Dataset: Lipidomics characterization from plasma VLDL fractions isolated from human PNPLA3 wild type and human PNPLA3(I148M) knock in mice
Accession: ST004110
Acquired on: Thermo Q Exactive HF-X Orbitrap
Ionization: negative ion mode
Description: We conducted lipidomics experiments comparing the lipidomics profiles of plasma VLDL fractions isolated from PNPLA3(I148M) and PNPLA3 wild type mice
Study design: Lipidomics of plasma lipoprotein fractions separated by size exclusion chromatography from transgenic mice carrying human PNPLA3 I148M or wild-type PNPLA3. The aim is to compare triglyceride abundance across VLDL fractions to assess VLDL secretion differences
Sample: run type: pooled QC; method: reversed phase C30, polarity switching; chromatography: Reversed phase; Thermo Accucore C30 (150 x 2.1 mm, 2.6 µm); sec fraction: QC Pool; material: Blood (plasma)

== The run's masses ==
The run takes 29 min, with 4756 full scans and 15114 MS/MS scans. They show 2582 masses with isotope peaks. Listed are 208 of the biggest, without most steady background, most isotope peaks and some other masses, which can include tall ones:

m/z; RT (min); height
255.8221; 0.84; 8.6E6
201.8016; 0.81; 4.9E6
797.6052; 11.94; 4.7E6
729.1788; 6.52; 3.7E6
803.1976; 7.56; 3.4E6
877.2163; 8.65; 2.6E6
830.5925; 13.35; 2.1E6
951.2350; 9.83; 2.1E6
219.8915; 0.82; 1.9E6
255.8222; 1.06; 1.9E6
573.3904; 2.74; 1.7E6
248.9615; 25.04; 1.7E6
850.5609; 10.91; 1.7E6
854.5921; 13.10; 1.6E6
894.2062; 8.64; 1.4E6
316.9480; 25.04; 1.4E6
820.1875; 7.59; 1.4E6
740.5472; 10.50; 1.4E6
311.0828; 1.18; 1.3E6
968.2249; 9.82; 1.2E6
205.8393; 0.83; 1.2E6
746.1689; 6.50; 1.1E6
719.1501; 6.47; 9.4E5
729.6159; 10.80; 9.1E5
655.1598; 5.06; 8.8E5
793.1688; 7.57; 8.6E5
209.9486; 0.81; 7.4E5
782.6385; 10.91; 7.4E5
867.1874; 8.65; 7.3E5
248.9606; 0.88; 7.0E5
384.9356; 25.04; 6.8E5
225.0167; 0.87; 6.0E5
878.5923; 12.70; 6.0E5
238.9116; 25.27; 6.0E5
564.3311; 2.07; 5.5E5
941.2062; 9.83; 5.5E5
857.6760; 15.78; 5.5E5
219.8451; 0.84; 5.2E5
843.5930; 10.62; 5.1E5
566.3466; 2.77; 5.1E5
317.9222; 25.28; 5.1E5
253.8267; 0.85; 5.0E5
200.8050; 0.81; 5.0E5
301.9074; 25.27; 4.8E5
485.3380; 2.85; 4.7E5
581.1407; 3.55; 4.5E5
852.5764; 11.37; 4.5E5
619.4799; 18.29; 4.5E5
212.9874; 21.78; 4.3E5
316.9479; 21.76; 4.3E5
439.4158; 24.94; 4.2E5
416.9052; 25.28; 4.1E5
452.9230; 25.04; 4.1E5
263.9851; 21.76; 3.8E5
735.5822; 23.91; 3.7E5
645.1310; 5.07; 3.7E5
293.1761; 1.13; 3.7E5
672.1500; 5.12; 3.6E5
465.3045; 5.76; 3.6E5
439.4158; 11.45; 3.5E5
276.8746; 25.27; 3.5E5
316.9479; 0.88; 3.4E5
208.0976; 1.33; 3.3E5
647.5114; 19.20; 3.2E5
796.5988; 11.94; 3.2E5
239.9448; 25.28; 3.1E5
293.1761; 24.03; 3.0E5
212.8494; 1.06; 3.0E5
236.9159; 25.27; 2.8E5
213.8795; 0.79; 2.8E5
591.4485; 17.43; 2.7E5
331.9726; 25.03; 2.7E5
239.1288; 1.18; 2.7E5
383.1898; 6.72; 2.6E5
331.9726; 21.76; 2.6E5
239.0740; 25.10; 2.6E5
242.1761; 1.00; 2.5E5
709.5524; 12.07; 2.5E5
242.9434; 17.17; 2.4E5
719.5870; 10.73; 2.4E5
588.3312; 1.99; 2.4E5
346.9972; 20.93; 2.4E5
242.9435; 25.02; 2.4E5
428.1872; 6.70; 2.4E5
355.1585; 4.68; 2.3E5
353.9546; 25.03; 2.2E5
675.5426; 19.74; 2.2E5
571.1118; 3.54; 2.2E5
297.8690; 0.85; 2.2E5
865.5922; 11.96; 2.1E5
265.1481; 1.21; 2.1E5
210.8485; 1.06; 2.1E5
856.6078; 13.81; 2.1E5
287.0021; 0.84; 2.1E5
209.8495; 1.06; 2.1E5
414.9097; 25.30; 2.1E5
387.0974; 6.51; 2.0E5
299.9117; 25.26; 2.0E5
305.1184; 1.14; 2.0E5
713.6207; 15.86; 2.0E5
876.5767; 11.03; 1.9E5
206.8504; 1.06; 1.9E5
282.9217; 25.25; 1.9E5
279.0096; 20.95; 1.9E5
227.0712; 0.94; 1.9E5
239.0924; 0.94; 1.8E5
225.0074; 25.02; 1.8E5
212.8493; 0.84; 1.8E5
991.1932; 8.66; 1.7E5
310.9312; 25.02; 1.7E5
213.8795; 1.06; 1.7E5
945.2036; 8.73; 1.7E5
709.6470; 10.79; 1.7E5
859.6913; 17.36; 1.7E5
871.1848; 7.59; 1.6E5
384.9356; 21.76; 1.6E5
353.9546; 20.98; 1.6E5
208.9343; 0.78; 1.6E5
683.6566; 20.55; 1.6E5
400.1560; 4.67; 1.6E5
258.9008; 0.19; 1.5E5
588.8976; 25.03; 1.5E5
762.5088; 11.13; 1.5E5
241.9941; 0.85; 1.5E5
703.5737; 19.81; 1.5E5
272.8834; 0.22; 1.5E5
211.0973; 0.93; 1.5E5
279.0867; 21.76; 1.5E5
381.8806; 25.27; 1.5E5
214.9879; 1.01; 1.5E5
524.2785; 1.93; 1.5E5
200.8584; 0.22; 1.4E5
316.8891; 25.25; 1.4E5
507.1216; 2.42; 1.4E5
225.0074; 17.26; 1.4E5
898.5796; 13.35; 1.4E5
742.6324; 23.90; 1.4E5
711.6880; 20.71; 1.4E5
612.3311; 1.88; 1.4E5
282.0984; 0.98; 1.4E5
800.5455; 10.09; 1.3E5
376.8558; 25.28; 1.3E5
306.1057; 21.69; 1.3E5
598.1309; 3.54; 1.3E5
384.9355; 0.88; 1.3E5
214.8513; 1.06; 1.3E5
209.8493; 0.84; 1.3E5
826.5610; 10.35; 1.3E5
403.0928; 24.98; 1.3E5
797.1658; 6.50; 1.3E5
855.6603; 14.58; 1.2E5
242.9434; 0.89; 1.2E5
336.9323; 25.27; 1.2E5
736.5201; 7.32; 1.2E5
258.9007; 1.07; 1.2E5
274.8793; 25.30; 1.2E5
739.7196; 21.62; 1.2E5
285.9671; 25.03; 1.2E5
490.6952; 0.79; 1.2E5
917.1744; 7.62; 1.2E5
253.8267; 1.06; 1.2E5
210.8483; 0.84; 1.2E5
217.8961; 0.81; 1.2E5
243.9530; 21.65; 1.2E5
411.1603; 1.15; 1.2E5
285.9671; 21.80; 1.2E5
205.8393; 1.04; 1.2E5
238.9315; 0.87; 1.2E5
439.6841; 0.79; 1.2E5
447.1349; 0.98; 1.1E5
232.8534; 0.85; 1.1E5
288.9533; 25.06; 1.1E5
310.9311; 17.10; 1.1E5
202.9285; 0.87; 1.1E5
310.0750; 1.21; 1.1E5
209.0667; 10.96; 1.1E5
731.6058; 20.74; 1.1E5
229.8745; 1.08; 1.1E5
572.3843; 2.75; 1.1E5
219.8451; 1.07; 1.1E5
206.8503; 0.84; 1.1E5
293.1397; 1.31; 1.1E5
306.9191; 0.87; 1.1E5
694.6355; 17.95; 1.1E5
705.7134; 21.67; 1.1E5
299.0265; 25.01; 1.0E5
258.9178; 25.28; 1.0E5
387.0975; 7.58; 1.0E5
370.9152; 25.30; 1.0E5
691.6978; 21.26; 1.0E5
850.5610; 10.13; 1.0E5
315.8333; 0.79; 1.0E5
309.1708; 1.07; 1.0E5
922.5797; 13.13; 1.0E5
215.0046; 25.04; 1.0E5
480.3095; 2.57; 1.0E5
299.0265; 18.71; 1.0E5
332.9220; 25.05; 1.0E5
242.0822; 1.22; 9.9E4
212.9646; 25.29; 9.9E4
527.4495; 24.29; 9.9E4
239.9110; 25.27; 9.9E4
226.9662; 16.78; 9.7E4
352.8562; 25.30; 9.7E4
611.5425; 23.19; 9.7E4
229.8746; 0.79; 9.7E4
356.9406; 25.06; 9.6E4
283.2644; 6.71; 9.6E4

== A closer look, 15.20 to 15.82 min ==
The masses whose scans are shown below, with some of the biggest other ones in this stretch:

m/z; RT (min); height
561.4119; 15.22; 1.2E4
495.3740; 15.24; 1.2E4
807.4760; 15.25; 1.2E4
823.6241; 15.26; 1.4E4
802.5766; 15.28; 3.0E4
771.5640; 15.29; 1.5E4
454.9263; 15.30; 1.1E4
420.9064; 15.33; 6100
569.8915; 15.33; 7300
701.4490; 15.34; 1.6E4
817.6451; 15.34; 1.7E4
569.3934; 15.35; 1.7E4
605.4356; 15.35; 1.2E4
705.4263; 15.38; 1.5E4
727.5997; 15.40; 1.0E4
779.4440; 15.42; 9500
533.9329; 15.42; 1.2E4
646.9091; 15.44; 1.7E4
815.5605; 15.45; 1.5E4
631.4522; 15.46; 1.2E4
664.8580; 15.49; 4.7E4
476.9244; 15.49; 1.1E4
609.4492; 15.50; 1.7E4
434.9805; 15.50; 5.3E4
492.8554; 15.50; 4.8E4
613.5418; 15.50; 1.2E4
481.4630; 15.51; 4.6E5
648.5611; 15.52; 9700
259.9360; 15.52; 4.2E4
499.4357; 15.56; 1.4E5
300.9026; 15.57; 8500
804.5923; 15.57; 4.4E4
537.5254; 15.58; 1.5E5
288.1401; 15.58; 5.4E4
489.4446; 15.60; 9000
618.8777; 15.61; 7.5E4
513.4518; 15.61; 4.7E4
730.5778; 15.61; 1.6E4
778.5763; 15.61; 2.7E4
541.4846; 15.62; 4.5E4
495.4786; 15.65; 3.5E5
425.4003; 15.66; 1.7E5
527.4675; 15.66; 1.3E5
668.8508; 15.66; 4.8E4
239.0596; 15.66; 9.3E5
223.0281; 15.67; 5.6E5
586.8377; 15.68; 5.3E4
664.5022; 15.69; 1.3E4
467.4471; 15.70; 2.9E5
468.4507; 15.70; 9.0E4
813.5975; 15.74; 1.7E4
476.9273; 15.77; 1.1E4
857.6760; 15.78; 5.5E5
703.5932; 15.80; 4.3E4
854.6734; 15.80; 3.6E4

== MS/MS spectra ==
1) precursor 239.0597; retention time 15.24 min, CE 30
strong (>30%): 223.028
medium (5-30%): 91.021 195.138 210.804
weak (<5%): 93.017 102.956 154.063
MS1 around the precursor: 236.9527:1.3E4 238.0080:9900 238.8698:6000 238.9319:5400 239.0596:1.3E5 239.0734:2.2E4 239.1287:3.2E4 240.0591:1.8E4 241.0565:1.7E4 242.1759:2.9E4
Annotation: Ranked ion formulas (unconfirmed): C8H15O6S- 0.53. Top candidate: [M-H]- of C8H16O6S.

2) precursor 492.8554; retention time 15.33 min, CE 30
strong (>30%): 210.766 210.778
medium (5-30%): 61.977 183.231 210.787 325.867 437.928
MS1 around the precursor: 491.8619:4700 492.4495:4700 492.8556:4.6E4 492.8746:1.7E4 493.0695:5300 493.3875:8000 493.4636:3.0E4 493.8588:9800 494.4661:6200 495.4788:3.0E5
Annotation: Reads as inorganic or metal-containing ion.

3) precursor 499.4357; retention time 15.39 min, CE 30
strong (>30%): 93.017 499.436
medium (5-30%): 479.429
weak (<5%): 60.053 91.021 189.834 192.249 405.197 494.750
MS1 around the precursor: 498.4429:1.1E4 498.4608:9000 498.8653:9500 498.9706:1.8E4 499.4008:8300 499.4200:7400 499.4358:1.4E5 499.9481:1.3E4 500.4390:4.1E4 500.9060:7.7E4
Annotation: Ion formula probably C30H59O5-. Another ion of the same compound would help confirm this.

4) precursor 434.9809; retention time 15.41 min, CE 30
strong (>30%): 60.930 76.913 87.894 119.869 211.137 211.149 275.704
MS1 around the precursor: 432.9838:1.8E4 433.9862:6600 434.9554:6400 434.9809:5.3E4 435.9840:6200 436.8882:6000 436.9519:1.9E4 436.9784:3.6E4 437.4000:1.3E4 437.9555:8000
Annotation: Reads as inorganic or metal-containing ion.

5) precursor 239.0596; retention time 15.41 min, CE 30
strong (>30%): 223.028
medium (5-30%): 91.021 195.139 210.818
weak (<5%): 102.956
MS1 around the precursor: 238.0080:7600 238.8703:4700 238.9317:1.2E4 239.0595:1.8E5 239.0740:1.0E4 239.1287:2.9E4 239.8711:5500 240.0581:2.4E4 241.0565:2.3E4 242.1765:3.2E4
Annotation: Ranked ion formulas (unconfirmed): C8H15O6S- 0.48; C11H12ClN2O2- 0.10.

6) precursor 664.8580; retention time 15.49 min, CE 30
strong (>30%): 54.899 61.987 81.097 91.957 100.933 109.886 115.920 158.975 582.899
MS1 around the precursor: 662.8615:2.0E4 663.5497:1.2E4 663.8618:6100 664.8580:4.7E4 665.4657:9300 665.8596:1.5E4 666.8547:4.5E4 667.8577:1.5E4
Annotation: Reads as inorganic or metal-containing ion.

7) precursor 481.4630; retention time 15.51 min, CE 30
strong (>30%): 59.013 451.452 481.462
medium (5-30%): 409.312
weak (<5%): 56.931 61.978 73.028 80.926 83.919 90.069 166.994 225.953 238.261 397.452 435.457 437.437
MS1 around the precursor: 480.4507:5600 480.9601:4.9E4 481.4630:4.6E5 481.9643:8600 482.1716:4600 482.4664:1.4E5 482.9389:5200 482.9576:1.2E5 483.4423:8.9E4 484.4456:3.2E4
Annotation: The ion is C31H61O3-.

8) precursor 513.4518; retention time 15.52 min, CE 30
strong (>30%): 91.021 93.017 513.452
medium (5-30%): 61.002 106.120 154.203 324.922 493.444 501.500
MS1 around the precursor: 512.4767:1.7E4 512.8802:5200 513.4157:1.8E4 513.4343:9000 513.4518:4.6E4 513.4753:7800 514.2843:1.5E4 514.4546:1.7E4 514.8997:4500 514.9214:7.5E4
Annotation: Ion formula probably C31H61O5-. Another ion of the same compound would help confirm this. Some main peaks are unassigned, so the spectrum may be mixed.

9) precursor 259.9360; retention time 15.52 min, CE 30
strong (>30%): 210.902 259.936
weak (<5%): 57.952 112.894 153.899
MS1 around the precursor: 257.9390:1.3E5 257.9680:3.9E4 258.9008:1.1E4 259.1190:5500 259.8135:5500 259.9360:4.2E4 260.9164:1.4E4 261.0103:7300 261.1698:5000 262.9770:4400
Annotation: Reads as inorganic or metal-containing ion.

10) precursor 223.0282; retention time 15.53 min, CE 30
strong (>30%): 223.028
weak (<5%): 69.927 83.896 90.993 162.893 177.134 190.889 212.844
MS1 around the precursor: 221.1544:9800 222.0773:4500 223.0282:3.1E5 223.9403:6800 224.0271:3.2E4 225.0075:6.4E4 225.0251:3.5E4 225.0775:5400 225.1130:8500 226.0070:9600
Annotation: Reads as inorganic or metal-containing ion.

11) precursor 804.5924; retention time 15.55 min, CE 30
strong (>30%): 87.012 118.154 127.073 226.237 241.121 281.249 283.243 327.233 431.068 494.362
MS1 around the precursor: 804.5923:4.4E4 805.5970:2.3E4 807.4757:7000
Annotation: A weak lead: PE O-42:6, C47H84NO7P, [M-H]-.
Assigned peaks: 241.121 C9H22O5P-; 283.243 C21H31-; 327.233 C22H31O2-

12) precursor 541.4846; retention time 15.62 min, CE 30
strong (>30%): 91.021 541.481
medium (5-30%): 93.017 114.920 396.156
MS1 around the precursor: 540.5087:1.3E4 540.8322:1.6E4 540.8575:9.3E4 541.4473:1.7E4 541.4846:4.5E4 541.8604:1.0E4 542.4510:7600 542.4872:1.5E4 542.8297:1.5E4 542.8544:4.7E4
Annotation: The ion is C33H65O5-. Another ion of the same compound would help confirm this. Some main peaks are unassigned, so the spectrum may be mixed.

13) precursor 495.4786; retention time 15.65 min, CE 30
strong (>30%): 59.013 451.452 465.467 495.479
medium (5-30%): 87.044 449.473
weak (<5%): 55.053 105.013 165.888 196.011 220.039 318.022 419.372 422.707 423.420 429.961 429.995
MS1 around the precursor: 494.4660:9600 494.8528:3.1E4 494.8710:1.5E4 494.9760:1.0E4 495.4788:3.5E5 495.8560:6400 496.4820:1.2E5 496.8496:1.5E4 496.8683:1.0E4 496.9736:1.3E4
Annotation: The ion is C32H63O3-.
Assigned peaks: 87.044 C4H7O2-; 423.420 C28H55O2- (C4H8O lost); 449.473 C31H61O- (CH2O2 lost); 451.452 C30H59O2- (C2H4O lost); 465.467 C31H61O2- (CH2O lost); 495.479 C32H63O3- (precursor)

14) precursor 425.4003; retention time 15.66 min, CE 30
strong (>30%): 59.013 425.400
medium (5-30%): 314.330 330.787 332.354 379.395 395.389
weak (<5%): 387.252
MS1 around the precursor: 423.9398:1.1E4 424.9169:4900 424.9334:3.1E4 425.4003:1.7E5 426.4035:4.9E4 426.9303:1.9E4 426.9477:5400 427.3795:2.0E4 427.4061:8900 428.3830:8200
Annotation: The ion is C27H53O3-.

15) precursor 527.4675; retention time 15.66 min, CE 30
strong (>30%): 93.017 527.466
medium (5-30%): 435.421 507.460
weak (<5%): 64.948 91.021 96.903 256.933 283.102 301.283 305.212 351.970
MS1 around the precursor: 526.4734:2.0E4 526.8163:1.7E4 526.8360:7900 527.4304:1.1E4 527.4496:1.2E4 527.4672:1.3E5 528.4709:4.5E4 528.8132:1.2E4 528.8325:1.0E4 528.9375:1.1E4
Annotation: Ion formula probably C32H63O5-. Another ion of the same compound would help confirm this.

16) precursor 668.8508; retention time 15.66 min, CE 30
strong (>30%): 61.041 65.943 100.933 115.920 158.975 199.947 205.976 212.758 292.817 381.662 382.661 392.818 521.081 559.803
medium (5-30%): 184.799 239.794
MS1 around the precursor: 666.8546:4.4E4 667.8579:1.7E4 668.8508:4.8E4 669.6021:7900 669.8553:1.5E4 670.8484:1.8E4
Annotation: Reads as inorganic or metal-containing ion.

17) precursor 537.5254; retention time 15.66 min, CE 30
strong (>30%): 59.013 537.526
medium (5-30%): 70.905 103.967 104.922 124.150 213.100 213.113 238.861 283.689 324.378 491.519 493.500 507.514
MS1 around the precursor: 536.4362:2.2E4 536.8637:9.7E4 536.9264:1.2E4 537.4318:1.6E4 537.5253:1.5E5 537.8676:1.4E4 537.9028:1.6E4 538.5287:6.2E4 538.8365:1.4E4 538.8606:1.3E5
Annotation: Ion formula probably C35H69O3-.

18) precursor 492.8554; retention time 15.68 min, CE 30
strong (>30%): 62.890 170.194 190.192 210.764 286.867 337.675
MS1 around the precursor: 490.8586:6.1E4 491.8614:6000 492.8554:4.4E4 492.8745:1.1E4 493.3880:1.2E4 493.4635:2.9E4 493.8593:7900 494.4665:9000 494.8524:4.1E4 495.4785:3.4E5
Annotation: Reads as inorganic or metal-containing ion.

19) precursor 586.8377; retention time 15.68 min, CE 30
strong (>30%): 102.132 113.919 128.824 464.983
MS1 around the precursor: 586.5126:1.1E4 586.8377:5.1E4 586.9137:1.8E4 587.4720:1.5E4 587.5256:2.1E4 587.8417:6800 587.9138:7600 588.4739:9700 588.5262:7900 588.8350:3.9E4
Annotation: Reads as inorganic or metal-containing ion.

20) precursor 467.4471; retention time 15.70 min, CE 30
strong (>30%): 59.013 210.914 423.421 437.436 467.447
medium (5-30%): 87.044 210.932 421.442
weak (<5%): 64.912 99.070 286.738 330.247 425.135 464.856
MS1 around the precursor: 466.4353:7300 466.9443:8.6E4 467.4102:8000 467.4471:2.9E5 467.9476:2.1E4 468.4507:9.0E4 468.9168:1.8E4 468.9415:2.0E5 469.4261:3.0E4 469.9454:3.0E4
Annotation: The ion is C30H59O3-.

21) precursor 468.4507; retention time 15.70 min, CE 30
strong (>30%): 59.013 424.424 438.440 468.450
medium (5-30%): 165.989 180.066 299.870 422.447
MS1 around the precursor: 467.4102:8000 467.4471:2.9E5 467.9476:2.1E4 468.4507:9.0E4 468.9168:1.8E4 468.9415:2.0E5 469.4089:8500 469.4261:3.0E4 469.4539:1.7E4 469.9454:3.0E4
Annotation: The ion is C30H59O3-. The selected precursor is its M+1 isotope peak. The spectrum may be mixed.

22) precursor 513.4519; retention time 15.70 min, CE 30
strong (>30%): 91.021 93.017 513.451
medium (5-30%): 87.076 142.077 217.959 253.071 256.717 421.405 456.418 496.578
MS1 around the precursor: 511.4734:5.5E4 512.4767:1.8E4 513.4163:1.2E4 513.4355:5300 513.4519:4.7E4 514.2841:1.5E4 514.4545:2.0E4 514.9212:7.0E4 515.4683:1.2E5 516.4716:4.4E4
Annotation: Ion formula probably C31H61O5-. Another ion of the same compound would help confirm this. Some main peaks are unassigned, so the spectrum may be mixed.

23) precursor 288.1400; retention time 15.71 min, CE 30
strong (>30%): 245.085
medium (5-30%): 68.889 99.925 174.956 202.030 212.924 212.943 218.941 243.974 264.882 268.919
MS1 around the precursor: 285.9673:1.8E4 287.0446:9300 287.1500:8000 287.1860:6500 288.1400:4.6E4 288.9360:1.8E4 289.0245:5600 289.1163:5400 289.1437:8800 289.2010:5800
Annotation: Ranked ion formulas (unconfirmed): C20H18NO- 0.24.

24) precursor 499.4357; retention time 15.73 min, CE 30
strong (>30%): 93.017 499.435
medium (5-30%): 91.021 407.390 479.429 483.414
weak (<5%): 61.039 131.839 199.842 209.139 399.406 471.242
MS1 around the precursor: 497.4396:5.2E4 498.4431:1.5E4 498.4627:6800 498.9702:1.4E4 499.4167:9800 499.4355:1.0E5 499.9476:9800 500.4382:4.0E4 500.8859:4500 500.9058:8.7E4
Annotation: Ion formula probably C30H59O5-. Another ion of the same compound would help confirm this.

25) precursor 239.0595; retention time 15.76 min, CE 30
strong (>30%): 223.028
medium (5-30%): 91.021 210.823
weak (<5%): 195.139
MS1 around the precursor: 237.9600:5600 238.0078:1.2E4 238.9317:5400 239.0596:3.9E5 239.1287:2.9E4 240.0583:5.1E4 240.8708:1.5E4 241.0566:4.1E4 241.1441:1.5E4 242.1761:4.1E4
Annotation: Ranked ion formulas (unconfirmed): C8H15O6S- 0.57; C11H12ClN2O2- 0.16. Top candidate: [M-H]- of C8H16O6S.

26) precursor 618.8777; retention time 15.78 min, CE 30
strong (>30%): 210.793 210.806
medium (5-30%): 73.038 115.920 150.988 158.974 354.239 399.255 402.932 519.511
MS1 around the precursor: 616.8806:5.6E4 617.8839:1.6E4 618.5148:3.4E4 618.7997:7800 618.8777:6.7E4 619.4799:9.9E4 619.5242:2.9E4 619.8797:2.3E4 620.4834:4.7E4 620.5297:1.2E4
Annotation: Reads as inorganic or metal-containing ion.

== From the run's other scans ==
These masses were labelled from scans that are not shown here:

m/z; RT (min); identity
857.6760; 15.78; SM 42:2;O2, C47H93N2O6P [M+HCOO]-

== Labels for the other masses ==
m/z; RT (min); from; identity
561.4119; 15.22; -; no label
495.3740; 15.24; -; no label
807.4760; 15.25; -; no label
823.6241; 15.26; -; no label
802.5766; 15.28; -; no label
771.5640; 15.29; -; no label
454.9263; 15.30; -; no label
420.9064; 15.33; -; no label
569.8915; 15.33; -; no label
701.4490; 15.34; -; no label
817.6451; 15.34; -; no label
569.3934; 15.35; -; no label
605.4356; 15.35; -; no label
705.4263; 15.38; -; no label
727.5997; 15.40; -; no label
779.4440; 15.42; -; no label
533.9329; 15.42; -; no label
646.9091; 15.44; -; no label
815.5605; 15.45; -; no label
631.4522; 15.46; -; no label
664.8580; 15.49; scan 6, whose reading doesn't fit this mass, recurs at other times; no label (perhaps background, or a peak's tail)
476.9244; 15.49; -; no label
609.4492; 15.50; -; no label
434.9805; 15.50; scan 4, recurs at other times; probably an inorganic or metal-containing ion (perhaps background, or a peak's tail)
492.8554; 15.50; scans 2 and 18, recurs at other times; probably an inorganic or metal-containing ion (perhaps background, or a peak's tail)
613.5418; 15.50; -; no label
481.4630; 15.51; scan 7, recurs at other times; probably C31H61O3- (perhaps background, or a peak's tail)
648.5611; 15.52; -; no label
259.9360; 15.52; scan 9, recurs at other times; probably an inorganic or metal-containing ion (perhaps background, or a peak's tail)
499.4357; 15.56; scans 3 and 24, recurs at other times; tentatively C30H59O5- (perhaps background, or a peak's tail)
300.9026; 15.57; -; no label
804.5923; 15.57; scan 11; tentatively PE O-42:6, C47H84NO7P [M-H]-
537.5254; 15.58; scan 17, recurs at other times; tentatively C35H69O3- (perhaps background, or a peak's tail)
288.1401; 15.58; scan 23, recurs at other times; no label (perhaps background, or a peak's tail)
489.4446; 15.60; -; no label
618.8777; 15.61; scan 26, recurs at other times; probably an inorganic or metal-containing ion (perhaps background, or a peak's tail)
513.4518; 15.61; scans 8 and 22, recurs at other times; tentatively C31H61O5- (the spectrum may be mixed) (perhaps background, or a peak's tail)
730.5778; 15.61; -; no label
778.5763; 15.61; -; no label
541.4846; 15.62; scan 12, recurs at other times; probably C33H65O5- (the spectrum may be mixed) (perhaps background, or a peak's tail)
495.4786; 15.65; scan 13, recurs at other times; C32H63O3- (perhaps background, or a peak's tail)
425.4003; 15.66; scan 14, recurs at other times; probably C27H53O3- (perhaps background, or a peak's tail)
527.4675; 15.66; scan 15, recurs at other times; tentatively C32H63O5- (perhaps background, or a peak's tail)
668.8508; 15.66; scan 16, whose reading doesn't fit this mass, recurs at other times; no label (perhaps background, or a peak's tail)
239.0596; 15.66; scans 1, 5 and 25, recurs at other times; no label (perhaps background, or a peak's tail)
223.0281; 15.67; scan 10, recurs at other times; probably an inorganic or metal-containing ion (perhaps background, or a peak's tail)
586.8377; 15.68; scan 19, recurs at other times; probably an inorganic or metal-containing ion (perhaps background, or a peak's tail)
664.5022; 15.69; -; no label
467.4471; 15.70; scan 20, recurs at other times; probably C30H59O3- (perhaps background, or a peak's tail)
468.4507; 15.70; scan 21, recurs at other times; perhaps an isotope peak of C30H59O3- (perhaps background, or a peak's tail)
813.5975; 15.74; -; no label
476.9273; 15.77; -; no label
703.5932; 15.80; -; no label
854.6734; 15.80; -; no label